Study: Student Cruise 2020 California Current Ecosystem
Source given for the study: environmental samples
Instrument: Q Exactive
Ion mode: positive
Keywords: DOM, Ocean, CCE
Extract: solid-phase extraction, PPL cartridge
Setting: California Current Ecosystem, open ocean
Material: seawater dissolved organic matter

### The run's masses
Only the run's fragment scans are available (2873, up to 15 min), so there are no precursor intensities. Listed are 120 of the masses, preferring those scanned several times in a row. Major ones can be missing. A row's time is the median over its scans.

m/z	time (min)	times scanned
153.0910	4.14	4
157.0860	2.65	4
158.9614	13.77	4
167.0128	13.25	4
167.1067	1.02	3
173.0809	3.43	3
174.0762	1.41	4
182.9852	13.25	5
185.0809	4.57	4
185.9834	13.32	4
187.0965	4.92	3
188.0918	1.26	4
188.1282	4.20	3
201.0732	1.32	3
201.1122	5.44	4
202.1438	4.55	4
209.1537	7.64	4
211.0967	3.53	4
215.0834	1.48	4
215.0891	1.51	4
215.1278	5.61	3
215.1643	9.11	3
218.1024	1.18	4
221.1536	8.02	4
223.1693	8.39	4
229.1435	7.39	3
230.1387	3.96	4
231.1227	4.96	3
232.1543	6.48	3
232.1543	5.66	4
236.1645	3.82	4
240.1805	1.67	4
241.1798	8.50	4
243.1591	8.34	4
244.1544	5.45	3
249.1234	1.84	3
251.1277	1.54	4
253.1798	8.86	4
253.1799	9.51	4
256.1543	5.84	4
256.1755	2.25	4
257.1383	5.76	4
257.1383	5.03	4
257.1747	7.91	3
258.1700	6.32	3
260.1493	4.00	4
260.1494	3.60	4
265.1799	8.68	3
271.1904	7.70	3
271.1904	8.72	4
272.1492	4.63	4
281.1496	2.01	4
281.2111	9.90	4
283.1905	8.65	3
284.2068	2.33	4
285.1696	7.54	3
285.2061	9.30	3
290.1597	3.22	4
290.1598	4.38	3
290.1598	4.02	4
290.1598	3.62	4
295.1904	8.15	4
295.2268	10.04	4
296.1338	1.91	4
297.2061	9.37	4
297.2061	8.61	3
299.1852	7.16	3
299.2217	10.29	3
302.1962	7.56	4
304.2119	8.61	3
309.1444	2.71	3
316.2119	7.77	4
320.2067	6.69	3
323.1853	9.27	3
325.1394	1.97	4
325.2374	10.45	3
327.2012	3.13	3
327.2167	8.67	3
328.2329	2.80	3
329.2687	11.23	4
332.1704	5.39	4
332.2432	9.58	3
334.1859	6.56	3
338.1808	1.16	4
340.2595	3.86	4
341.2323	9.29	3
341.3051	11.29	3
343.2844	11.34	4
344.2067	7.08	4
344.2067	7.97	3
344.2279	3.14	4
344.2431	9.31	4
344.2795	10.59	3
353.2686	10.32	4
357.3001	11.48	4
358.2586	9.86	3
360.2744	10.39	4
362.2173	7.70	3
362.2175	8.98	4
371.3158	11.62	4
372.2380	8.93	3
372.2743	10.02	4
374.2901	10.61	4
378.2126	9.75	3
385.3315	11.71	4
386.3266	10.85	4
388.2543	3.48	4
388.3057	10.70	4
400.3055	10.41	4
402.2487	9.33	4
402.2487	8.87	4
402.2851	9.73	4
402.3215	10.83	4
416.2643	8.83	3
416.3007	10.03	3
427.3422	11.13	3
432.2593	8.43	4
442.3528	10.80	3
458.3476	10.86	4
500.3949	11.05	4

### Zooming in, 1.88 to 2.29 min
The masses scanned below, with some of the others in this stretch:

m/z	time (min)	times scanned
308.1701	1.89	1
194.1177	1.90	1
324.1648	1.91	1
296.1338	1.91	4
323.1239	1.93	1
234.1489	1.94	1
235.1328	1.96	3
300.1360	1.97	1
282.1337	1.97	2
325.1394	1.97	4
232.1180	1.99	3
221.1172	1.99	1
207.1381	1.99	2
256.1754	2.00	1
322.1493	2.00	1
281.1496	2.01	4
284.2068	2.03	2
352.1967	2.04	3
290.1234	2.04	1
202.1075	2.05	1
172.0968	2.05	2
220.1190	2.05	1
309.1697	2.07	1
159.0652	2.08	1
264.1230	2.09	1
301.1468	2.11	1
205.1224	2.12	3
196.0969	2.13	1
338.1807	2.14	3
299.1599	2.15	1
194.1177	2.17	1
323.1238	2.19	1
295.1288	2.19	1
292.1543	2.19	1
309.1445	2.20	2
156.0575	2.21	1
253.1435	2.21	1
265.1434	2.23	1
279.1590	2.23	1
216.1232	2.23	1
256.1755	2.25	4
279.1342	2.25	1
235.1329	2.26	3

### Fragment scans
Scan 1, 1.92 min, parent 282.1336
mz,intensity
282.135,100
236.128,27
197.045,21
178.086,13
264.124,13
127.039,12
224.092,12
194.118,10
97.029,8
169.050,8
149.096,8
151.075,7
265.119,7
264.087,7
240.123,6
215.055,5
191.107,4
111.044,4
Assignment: [M+H]+ of C14H19NO5; a weak lead is CC(=O)CC(C)NC(Cc1ccc(O)c(O)c1)C(=O)O or something close to it.
Peaks:
  m/z 97.029 C5H5O2+
  m/z 111.044 C6H7O2+
  m/z 127.039 C6H7O3+
  m/z 149.096 C10H13O+
  m/z 151.075 C9H11O2+
  m/z 169.050 C8H9O4+
  m/z 178.086 C10H12NO2+
  m/z 191.107 C12H15O2+ loss of C2H5NO3
  m/z 194.118 C11H16NO2+ loss of C3H4O3
  m/z 197.045 C9H9O5+ loss of C5H11N
  m/z 224.092 C11H14NO4+ loss of C3H6O
  m/z 236.128 C13H18NO3+ loss of CH2O2
  m/z 240.123 C12H18NO4+ loss of C2H2O
  m/z 264.124 C14H18NO4+ loss of H2O
  m/z 282.135 precursor

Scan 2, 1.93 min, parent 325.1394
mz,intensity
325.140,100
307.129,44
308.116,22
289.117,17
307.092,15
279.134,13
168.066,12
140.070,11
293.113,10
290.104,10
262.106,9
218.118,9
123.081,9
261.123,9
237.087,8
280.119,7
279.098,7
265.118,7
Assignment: C15H21N2O6+; most likely C15H20N2O6 as [M+H]+. No structure assigned.
Peaks:
  m/z 140.070 C7H10NO2+
  m/z 168.066 C8H10NO3+
  m/z 218.118 C13H16NO2+
  m/z 237.087 C11H13N2O4+ loss of C4H8O2
  m/z 279.098 C13H15N2O5+ loss of C2H6O
  m/z 279.134 C14H19N2O4+ loss of CH2O2
  m/z 280.119 C14H18NO5+ loss of CH3NO
  m/z 290.104 C15H16NO5+ loss of H2O + NH3
  m/z 307.129 C15H19N2O5+ loss of H2O
  m/z 325.140 precursor

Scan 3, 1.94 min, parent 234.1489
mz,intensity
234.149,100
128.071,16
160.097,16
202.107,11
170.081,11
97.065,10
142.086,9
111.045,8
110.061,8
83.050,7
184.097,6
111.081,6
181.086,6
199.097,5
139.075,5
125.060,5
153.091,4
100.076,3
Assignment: The ion is C14H20NO2+.
Peaks:
  m/z 83.050 C5H7O+
  m/z 97.065 C6H9O+
  m/z 100.076 C5H10NO+
  m/z 110.061 C6H8NO+
  m/z 111.045 C6H7O2+
  m/z 111.081 C7H11O+
  m/z 125.060 C7H9O2+
  m/z 128.071 C6H10NO2+
  m/z 139.075 C8H11O2+ loss of C6H9N
  m/z 142.086 C7H12NO2+ loss of C7H8
  m/z 153.091 C9H13O2+ loss of C5H7N
  m/z 234.149 precursor

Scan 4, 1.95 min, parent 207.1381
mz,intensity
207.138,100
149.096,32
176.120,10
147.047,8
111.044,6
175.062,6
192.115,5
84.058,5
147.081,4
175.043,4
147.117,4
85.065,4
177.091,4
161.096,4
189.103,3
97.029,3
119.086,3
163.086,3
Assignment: The ion is C13H19O2+.
Peaks:
  m/z 85.065 C5H9O+
  m/z 97.029 C5H5O2+
  m/z 111.044 C6H7O2+ loss of C7H12
  m/z 119.086 C9H11+ loss of C4H8O2
  m/z 147.081 C10H11O+ loss of C3H8O
  m/z 147.117 C11H15+ loss of C2H4O2
  m/z 149.096 C10H13O+ loss of C3H6O
  m/z 161.096 C11H13O+ loss of C2H6O
  m/z 176.120 C12H16O+•
  m/z 177.091 C11H13O2+ loss of C2H6
  m/z 192.115 C12H16O2+•
  m/z 207.138 precursor

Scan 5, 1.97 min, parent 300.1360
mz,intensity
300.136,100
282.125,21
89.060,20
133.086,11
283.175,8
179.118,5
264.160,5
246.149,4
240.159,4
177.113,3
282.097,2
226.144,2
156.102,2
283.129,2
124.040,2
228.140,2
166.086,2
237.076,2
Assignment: Losses from the precursor: H2O to 282.125. By mass alone: 124.040 C6H6NO2+, 89.060 C4H9O2+. Formula candidates: C14H23NO4P+, score 0.87; C15H23ClNO3+, score 0.09. If right, neutral C14H22NO4P, [M+H]+.

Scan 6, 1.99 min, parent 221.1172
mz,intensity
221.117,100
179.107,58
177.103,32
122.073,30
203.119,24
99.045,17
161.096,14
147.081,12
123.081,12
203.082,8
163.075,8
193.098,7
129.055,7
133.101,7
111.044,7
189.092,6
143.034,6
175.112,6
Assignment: The ion is C13H17O3+.
Peaks:
  m/z 99.045 C5H7O2+
  m/z 111.044 C6H7O2+
  m/z 122.073 C8H10O+•
  m/z 129.055 C6H9O3+ loss of C7H8
  m/z 147.081 C10H11O+ loss of C3H6O2
  m/z 161.096 C11H13O+ loss of C2H4O2
  m/z 163.075 C10H11O2+ loss of C3H6O
  m/z 175.112 C12H15O+ loss of CH2O2
  m/z 179.107 C11H15O2+ loss of C2H2O
  m/z 189.092 C12H13O2+ loss of CH4O
  m/z 221.117 precursor

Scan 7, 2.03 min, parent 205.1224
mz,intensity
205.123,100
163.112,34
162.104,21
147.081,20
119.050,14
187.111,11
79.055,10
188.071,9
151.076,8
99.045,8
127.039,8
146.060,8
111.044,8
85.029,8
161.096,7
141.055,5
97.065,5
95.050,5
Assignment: The ion is C13H17O2+.
Peaks:
  m/z 79.055 C6H7+
  m/z 85.029 C4H5O2+
  m/z 95.050 C6H7O+
  m/z 97.065 C6H9O+
  m/z 99.045 C5H7O2+
  m/z 111.044 C6H7O2+ loss of C7H10
  m/z 119.050 C8H7O+ loss of C5H10O
  m/z 147.081 C10H11O+ loss of C3H6O
  m/z 151.076 C9H11O2+ loss of C4H6
  m/z 161.096 C11H13O+ loss of C2H4O
  m/z 162.104 C11H14O+•
  m/z 163.112 C11H15O+ loss of C2H2O
  m/z 187.111 C13H15O+ loss of H2O
  m/z 205.123 precursor

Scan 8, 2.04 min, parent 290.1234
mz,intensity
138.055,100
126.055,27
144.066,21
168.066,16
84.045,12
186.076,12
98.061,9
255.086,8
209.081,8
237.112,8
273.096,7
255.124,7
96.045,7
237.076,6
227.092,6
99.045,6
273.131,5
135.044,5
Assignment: The ion is C12H20NO7+.
Peaks:
  m/z 84.045 C4H6NO+
  m/z 96.045 C5H6NO+
  m/z 98.061 C5H8NO+
  m/z 99.045 C5H7O2+
  m/z 126.055 C6H8NO2+
  m/z 135.044 C8H7O2+
  m/z 138.055 C7H8NO2+
  m/z 144.066 C6H10NO3+
  m/z 168.066 C8H10NO3+
  m/z 186.076 C8H12NO4+
  m/z 209.081 C11H13O4+
  m/z 227.092 C11H15O5+ loss of CH5NO2
  m/z 237.076 C12H13O5+ loss of 2 H2O + NH3
  m/z 255.086 C12H15O6+ loss of H2O + NH3

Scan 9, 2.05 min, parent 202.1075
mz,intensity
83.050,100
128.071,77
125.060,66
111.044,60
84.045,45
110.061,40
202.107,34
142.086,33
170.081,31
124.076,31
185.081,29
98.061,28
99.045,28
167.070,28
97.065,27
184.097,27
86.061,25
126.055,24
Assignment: The ion is C9H16NO4+.
Peaks:
  m/z 83.050 C5H7O+
  m/z 84.045 C4H6NO+
  m/z 86.061 C4H8NO+
  m/z 97.065 C6H9O+
  m/z 98.061 C5H8NO+
  m/z 99.045 C5H7O2+
  m/z 110.061 C6H8NO+ loss of C3H8O3
  m/z 111.044 C6H7O2+ loss of C3H9NO2
  m/z 124.076 C7H10NO+ loss of C2H6O3
  m/z 125.060 C7H9O2+ loss of C2H7NO2
  m/z 126.055 C6H8NO2+ loss of C3H8O2
  m/z 128.071 C6H10NO2+ loss of C3H6O2
  m/z 142.086 C7H12NO2+ loss of C2H4O2
  m/z 167.070 C9H11O3+ loss of H2O + NH3
  m/z 170.081 C8H12NO3+ loss of CH4O
  m/z 184.097 C9H14NO3+ loss of H2O
  m/z 185.081 C9H13O4+ loss of NH3
  m/z 202.107 precursor

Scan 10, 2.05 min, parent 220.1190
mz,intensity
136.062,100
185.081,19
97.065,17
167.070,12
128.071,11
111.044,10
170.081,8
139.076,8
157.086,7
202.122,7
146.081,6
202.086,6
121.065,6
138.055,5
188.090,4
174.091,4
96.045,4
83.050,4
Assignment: Ion formula probably C9H18NO5+.

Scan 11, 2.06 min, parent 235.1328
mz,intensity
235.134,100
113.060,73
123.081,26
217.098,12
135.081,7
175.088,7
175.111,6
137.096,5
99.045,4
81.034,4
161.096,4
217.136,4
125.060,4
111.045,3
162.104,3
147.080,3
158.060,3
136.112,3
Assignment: C14H19O3+; most likely C14H18O3 as [M+H]+. No structure assigned.
Peaks:
  m/z 81.034 C5H5O+
  m/z 99.045 C5H7O2+
  m/z 111.045 C6H7O2+
  m/z 113.060 C6H9O2+
  m/z 125.060 C7H9O2+
  m/z 147.080 C10H11O+ loss of C4H8O2
  m/z 161.096 C11H13O+ loss of C3H6O2
  m/z 235.134 precursor

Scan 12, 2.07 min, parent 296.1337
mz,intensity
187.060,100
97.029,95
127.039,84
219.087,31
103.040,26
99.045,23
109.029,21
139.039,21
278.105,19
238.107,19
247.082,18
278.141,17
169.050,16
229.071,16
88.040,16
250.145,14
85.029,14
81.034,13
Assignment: C11H22NO8+; most likely C11H18O8 as [M+NH4]+. No structure assigned.
Peaks:
  m/z 81.034 C5H5O+
  m/z 85.029 C4H5O2+
  m/z 97.029 C5H5O2+
  m/z 99.045 C5H7O2+
  m/z 103.040 C4H7O3+
  m/z 109.029 C6H5O2+
  m/z 127.039 C6H7O3+
  m/z 139.039 C7H7O3+
  m/z 169.050 C8H9O4+
  m/z 187.060 C8H11O5+
  m/z 219.087 C9H15O6+ loss of C2H7NO2
  m/z 229.071 C10H13O6+
  m/z 247.082 C10H15O7+

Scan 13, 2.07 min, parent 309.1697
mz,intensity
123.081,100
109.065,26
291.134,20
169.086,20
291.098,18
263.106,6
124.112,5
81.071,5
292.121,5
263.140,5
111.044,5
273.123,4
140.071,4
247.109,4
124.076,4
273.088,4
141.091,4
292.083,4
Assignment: Ion formula probably C17H25O5+. This spectrum alone may not be enough to confirm it.
Peaks:
  m/z 81.071 C6H9+
  m/z 109.065 C7H9O+
  m/z 111.044 C6H7O2+
  m/z 169.086 C9H13O3+

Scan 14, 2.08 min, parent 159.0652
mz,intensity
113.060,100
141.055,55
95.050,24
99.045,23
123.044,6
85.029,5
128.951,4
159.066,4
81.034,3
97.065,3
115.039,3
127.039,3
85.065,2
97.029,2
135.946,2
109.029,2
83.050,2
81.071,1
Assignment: C7H11O4+; most likely C7H10O4 as [M+H]+. No structure assigned.
Peaks:
  m/z 85.029 C4H5O2+ loss of C3H6O2
  m/z 95.050 C6H7O+ loss of CH2O2 + H2O
  m/z 99.045 C5H7O2+ loss of C2H4O2
  m/z 113.060 C6H9O2+ loss of CH2O2
  m/z 123.044 C7H7O2+ loss of 2 H2O
  m/z 141.055 C7H9O3+ loss of H2O
  m/z 159.066 precursor

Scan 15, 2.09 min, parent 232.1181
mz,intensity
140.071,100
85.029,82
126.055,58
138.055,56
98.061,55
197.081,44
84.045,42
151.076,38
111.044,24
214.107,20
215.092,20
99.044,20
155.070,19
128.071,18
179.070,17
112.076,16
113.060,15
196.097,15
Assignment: The ion is C10H18NO5+.
Peaks:
  m/z 84.045 C4H6NO+
  m/z 85.029 C4H5O2+
  m/z 98.061 C5H8NO+
  m/z 99.044 C5H7O2+
  m/z 111.044 C6H7O2+
  m/z 112.076 C6H10NO+
  m/z 113.060 C6H9O2+
  m/z 126.055 C6H8NO2+
  m/z 128.071 C6H10NO2+
  m/z 138.055 C7H8NO2+
  m/z 140.071 C7H10NO2+ loss of C3H8O3
  m/z 151.076 C9H11O2+
  m/z 155.070 C8H11O3+ loss of C2H7NO2
  m/z 179.070 C10H11O3+ loss of 2 H2O + NH3
  m/z 196.097 C10H14NO3+ loss of 2 H2O
  m/z 197.081 C10H13O4+ loss of H2O + NH3
  m/z 215.092 C10H15O5+ loss of NH3

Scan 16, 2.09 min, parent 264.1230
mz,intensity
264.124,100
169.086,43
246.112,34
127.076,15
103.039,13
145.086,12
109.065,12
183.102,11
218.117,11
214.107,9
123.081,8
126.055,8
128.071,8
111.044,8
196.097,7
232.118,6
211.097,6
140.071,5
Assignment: The ion is C14H18NO4+.
Peaks:
  m/z 103.039 C4H7O3+
  m/z 109.065 C7H9O+
  m/z 111.044 C6H7O2+
  m/z 126.055 C6H8NO2+
  m/z 127.076 C7H11O2+
  m/z 128.071 C6H10NO2+
  m/z 140.071 C7H10NO2+
  m/z 145.086 C7H13O3+
  m/z 169.086 C9H13O3+ loss of C5H5NO
  m/z 183.102 C10H15O3+ loss of C4H3NO
  m/z 196.097 C10H14NO3+ loss of C4H4O
  m/z 211.097 C11H15O4+ loss of C3H3N
  m/z 214.107 C10H16NO4+ loss of C4H2
  m/z 218.117 C13H16NO2+ loss of CH2O2
  m/z 246.112 C14H16NO3+ loss of H2O
  m/z 264.124 precursor

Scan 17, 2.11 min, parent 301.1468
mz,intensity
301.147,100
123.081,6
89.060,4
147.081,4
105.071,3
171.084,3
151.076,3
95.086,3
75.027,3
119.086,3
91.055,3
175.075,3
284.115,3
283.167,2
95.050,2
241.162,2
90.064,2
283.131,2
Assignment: The ion at 151.076 would be the monomer if this is a proton-bound dimer. Formula candidates: C15H25O4S+, score 0.51. If right, neutral C15H24O4S, [M+H]+. If C15H25O4S+: peaks explained: 171.084 C9H15OS+, 151.076 C9H11O2+, 147.081 C10H11O+, 119.086 C9H11+, 105.071 C8H9+, 95.086 C7H11+, 95.050 C6H7O+, 91.055 C7H7+, 75.027 C3H7S+.

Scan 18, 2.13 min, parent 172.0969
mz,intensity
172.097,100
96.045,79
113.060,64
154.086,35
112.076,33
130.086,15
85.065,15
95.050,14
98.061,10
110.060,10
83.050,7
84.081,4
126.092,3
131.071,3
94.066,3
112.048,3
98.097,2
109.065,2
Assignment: The ion is C8H14NO3+.
Peaks:
  m/z 83.050 C5H7O+ loss of C3H7NO2
  m/z 84.081 C5H10N+ loss of C3H4O3
  m/z 85.065 C5H9O+ loss of C3H5NO2
  m/z 95.050 C6H7O+ loss of C2H7NO2
  m/z 96.045 C5H6NO+ loss of C3H8O2
  m/z 98.061 C5H8NO+ loss of C3H6O2
  m/z 110.060 C6H8NO+ loss of C2H6O2
  m/z 112.076 C6H10NO+ loss of C2H4O2
  m/z 113.060 C6H9O2+ loss of C2H5NO
  m/z 126.092 C7H12NO+ loss of CH2O2
  m/z 130.086 C6H12NO2+ loss of C2H2O
  m/z 131.071 C6H11O3+ loss of C2H3N
  m/z 154.086 C8H12NO2+ loss of H2O
  m/z 172.097 precursor

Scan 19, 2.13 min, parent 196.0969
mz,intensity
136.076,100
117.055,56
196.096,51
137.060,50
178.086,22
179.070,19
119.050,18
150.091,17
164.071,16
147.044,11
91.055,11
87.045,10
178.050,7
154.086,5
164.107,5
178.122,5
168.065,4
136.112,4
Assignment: C10H14NO3+; most likely C10H13NO3 as [M+H]+. No structure assigned.
Peaks:
  m/z 87.045 C4H7O2+
  m/z 91.055 C7H7+
  m/z 117.055 C5H9O3+ loss of C5H5N
  m/z 119.050 C8H7O+ loss of C2H7NO2
  m/z 136.076 C8H10NO+ loss of C2H4O2
  m/z 137.060 C8H9O2+ loss of C2H5NO
  m/z 147.044 C9H7O2+
  m/z 150.091 C9H12NO+ loss of CH2O2
  m/z 154.086 C8H12NO2+ loss of C2H2O
  m/z 164.071 C9H10NO2+ loss of CH4O
  m/z 168.065 C8H10NO3+ loss of C2H4
  m/z 178.086 C10H12NO2+ loss of H2O
  m/z 179.070 C10H11O3+ loss of NH3
  m/z 196.096 precursor

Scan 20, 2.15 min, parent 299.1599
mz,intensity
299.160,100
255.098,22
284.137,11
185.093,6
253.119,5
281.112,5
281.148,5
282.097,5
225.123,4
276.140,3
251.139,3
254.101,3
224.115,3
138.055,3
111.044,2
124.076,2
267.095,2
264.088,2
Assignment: C14H23N2O5+; most likely C14H22N2O5 as [M+H]+. No structure assigned.
Peaks:
  m/z 111.044 C6H7O2+
  m/z 124.076 C7H10NO+
  m/z 138.055 C7H8NO2+
  m/z 185.093 C8H13N2O3+
  m/z 224.115 C11H16N2O3+•
  m/z 225.123 C11H17N2O3+ loss of C3H6O2
  m/z 253.119 C12H17N2O4+ loss of C2H6O
  m/z 255.098 C11H15N2O5+ loss of C3H8
  m/z 284.137 C13H20N2O5+•
  m/z 299.160 precursor

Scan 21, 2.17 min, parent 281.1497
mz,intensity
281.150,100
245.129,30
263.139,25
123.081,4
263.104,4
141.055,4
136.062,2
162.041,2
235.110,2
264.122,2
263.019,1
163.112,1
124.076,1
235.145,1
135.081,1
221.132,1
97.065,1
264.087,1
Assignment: The ion is C14H21N2O4+.
Peaks:
  m/z 124.076 C7H10NO+
  m/z 141.055 C7H9O3+
  m/z 163.112 C11H15O+
  m/z 235.145 C13H19N2O2+ loss of CH2O2
  m/z 245.129 C14H17N2O2+ loss of 2 H2O
  m/z 263.139 C14H19N2O3+ loss of H2O
  m/z 281.150 precursor

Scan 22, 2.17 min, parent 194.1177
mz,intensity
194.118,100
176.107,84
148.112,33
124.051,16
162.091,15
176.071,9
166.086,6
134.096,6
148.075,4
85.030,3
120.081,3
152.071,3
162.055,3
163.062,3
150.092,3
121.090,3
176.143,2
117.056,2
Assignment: C11H16NO2+; most likely C11H15NO2 as [M+H]+. No structure assigned.
Peaks:
  m/z 134.096 C9H12N+ loss of C2H4O2
  m/z 148.075 C9H10NO+ loss of C2H6O
  m/z 148.112 C10H14N+ loss of CH2O2
  m/z 162.091 C10H12NO+ loss of CH4O
  m/z 166.086 C9H12NO2+ loss of C2H4
  m/z 176.107 C11H14NO+ loss of H2O
  m/z 194.118 precursor

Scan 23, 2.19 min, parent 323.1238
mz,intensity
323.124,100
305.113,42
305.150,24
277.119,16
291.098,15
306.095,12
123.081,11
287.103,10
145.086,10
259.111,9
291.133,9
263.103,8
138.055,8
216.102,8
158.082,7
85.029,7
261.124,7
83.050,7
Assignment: The ion is C15H19N2O6+.
Peaks:
  m/z 83.050 C5H7O+
  m/z 85.029 C4H5O2+
  m/z 138.055 C7H8NO2+
  m/z 145.086 C7H13O3+
  m/z 158.082 C7H12NO3+
  m/z 216.102 C13H14NO2+
  m/z 261.124 C14H17N2O3+ loss of CH2O3
  m/z 263.103 C13H15N2O4+ loss of C2H4O2
  m/z 277.119 C14H17N2O4+ loss of CH2O2
  m/z 287.103 C15H15N2O4+ loss of 2 H2O
  m/z 291.098 C14H15N2O5+ loss of CH4O
  m/z 305.113 C15H17N2O5+ loss of H2O
  m/z 323.124 precursor

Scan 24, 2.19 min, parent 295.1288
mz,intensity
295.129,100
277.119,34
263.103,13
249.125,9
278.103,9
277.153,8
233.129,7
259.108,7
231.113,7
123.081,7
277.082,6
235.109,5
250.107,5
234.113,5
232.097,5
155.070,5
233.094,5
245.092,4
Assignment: The ion is C14H19N2O5+.
Peaks:
  m/z 155.070 C8H11O3+
  m/z 231.113 C13H15N2O2+ loss of CH2O2 + H2O
  m/z 232.097 C13H14NO3+ loss of CH5NO2
  m/z 233.129 C13H17N2O2+ loss of CH2O3
  m/z 234.113 C13H16NO3+ loss of CH3NO2
  m/z 235.109 C12H15N2O3+ loss of C2H4O2
  m/z 245.092 C13H13N2O3+
  m/z 249.125 C13H17N2O3+ loss of CH2O2
  m/z 259.108 C14H15N2O3+ loss of 2 H2O
  m/z 263.103 C13H15N2O4+ loss of CH4O
  m/z 277.119 C14H17N2O4+ loss of H2O
  m/z 278.103 C14H16NO5+ loss of NH3
  m/z 295.129 precursor

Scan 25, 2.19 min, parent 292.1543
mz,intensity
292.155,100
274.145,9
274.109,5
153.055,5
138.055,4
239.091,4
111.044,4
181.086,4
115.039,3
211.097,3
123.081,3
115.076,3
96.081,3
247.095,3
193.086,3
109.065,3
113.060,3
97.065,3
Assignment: The ion is C16H22NO4+.
Peaks:
  m/z 96.081 C6H10N+
  m/z 97.065 C6H9O+
  m/z 109.065 C7H9O+
  m/z 111.044 C6H7O2+
  m/z 113.060 C6H9O2+
  m/z 115.039 C5H7O3+
  m/z 115.076 C6H11O2+
  m/z 138.055 C7H8NO2+
  m/z 153.055 C8H9O3+
  m/z 181.086 C10H13O3+
  m/z 193.086 C11H13O3+ loss of C5H9NO
  m/z 211.097 C11H15O4+ loss of C5H7N
  m/z 274.145 C16H20NO3+ loss of H2O
  m/z 292.155 precursor

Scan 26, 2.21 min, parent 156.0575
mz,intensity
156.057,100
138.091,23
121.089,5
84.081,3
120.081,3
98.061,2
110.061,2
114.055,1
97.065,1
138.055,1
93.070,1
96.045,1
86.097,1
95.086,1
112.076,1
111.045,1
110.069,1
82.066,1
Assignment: Losses from the precursor: HCl to 120.081. By mass alone: 120.081 C8H10N+, 93.070 C7H9+.

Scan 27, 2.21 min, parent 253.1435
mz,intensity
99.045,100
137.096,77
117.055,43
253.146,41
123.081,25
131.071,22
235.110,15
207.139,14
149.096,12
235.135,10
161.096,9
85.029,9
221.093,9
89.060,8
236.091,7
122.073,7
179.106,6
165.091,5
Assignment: C14H21O4+; most likely C14H20O4 as [M+H]+. No structure assigned.
Peaks:
  m/z 85.029 C4H5O2+
  m/z 99.045 C5H7O2+
  m/z 117.055 C5H9O3+
  m/z 131.071 C6H11O3+
  m/z 149.096 C10H13O+
  m/z 161.096 C11H13O+ loss of C3H8O3
  m/z 165.091 C10H13O2+ loss of C4H8O2
  m/z 207.139 C13H19O2+ loss of CH2O2
  m/z 253.146 precursor

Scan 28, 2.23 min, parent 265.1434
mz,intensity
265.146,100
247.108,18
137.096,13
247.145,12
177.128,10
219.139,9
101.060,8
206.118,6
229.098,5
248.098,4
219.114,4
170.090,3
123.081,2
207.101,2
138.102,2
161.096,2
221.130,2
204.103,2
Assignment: Ion formula probably C15H21O4+.

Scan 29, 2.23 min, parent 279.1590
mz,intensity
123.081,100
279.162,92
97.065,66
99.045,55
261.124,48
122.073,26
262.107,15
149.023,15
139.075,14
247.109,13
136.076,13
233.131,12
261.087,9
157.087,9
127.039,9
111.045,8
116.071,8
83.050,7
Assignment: C16H23O4+; most likely C16H22O4 as [M+H]+. No structure assigned.
Peaks:
  m/z 83.050 C5H7O+
  m/z 97.065 C6H9O+
  m/z 99.045 C5H7O2+
  m/z 111.045 C6H7O2+
  m/z 122.073 C8H10O+•
  m/z 127.039 C6H7O3+
  m/z 139.075 C8H11O2+
  m/z 149.023 C8H5O3+
  m/z 157.087 C8H13O3+
  m/z 279.162 precursor

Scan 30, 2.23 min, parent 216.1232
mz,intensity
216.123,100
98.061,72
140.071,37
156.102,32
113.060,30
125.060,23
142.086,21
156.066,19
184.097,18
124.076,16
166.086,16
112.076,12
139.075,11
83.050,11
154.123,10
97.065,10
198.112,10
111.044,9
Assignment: The ion is C10H18NO4+.
Peaks:
  m/z 83.050 C5H7O+
  m/z 97.065 C6H9O+
  m/z 98.061 C5H8NO+
  m/z 111.044 C6H7O2+
  m/z 112.076 C6H10NO+
  m/z 113.060 C6H9O2+
  m/z 124.076 C7H10NO+ loss of C3H8O3
  m/z 125.060 C7H9O2+ loss of C3H9NO2
  m/z 139.075 C8H11O2+ loss of C2H7NO2
  m/z 140.071 C7H10NO2+ loss of C3H8O2
  m/z 142.086 C7H12NO2+ loss of C3H6O2
  m/z 154.123 C9H16NO+ loss of CH2O3
  m/z 156.066 C7H10NO3+ loss of C3H8O
  m/z 156.102 C8H14NO2+ loss of C2H4O2
  m/z 166.086 C9H12NO2+
  m/z 184.097 C9H14NO3+ loss of CH4O
  m/z 216.123 precursor

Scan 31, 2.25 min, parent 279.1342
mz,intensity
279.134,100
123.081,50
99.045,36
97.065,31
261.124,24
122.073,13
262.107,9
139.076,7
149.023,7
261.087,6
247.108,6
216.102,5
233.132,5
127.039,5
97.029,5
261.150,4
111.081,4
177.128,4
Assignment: Ion formula probably C14H19N2O4+.
Peaks:
  m/z 97.029 C5H5O2+
  m/z 97.065 C6H9O+
  m/z 99.045 C5H7O2+
  m/z 111.081 C7H11O+
  m/z 122.073 C8H10O+•
  m/z 127.039 C6H7O3+
  m/z 139.076 C8H11O2+
  m/z 149.023 C8H5O3+
  m/z 177.128 C12H17O+
  m/z 216.102 C13H14NO2+ loss of CH5NO2
  m/z 247.108 C13H15N2O3+ loss of CH4O
  m/z 261.124 C14H17N2O3+ loss of H2O
  m/z 279.134 precursor

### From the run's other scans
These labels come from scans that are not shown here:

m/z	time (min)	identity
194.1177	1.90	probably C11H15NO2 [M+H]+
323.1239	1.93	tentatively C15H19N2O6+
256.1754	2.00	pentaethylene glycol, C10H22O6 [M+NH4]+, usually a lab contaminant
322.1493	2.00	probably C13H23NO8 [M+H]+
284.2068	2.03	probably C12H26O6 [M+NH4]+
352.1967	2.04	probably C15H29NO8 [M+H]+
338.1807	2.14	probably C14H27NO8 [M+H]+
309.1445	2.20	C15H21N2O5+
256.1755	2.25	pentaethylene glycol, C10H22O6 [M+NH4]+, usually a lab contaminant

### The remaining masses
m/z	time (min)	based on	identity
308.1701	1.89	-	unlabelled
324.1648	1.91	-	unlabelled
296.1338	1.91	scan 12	probably C11H18O8 [M+NH4]+
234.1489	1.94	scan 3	C14H20NO2+
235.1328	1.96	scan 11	probably C14H18O3 [M+H]+
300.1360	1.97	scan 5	unlabelled
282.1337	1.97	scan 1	tentatively CC(=O)CC(C)NC(Cc1ccc(O)c(O)c1)C(=O)O or an isomer, C14H19NO5 [M+H]+
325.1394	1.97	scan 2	probably C15H20N2O6 [M+H]+
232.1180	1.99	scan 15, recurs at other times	C10H18NO5+ (perhaps background, or a peak's tail)
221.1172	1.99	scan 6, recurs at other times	C13H17O3+ (perhaps background, or a peak's tail)
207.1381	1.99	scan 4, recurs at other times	C13H19O2+ (perhaps background, or a peak's tail)
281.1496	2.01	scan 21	C14H21N2O4+
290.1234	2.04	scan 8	C12H20NO7+
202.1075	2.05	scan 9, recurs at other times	C9H16NO4+ (perhaps background, or a peak's tail)
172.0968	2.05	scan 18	C8H14NO3+
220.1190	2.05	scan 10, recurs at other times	tentatively C9H18NO5+ (perhaps background, or a peak's tail)
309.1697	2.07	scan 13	tentatively C17H25O5+
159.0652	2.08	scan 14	probably C7H10O4 [M+H]+
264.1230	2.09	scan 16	C14H18NO4+
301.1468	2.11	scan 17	unlabelled
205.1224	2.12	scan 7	C13H17O2+
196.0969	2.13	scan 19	probably C10H13NO3 [M+H]+
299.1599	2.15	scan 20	probably C14H22N2O5 [M+H]+
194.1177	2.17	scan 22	probably C11H15NO2 [M+H]+
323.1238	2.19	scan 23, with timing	C15H19N2O6+, though it may just be [M+2Na-H]+ of the molecule that gives 279.1590 (C16H22O4)
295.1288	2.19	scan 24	C14H19N2O5+
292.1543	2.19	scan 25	C16H22NO4+
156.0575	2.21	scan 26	unlabelled
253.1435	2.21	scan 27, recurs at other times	probably C14H20O4 [M+H]+ (perhaps background, or a peak's tail)
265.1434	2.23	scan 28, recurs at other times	tentatively C15H21O4+ (perhaps background, or a peak's tail)
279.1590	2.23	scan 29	probably C16H22O4 [M+H]+
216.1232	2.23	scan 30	C10H18NO4+
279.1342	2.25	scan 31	tentatively C14H19N2O4+
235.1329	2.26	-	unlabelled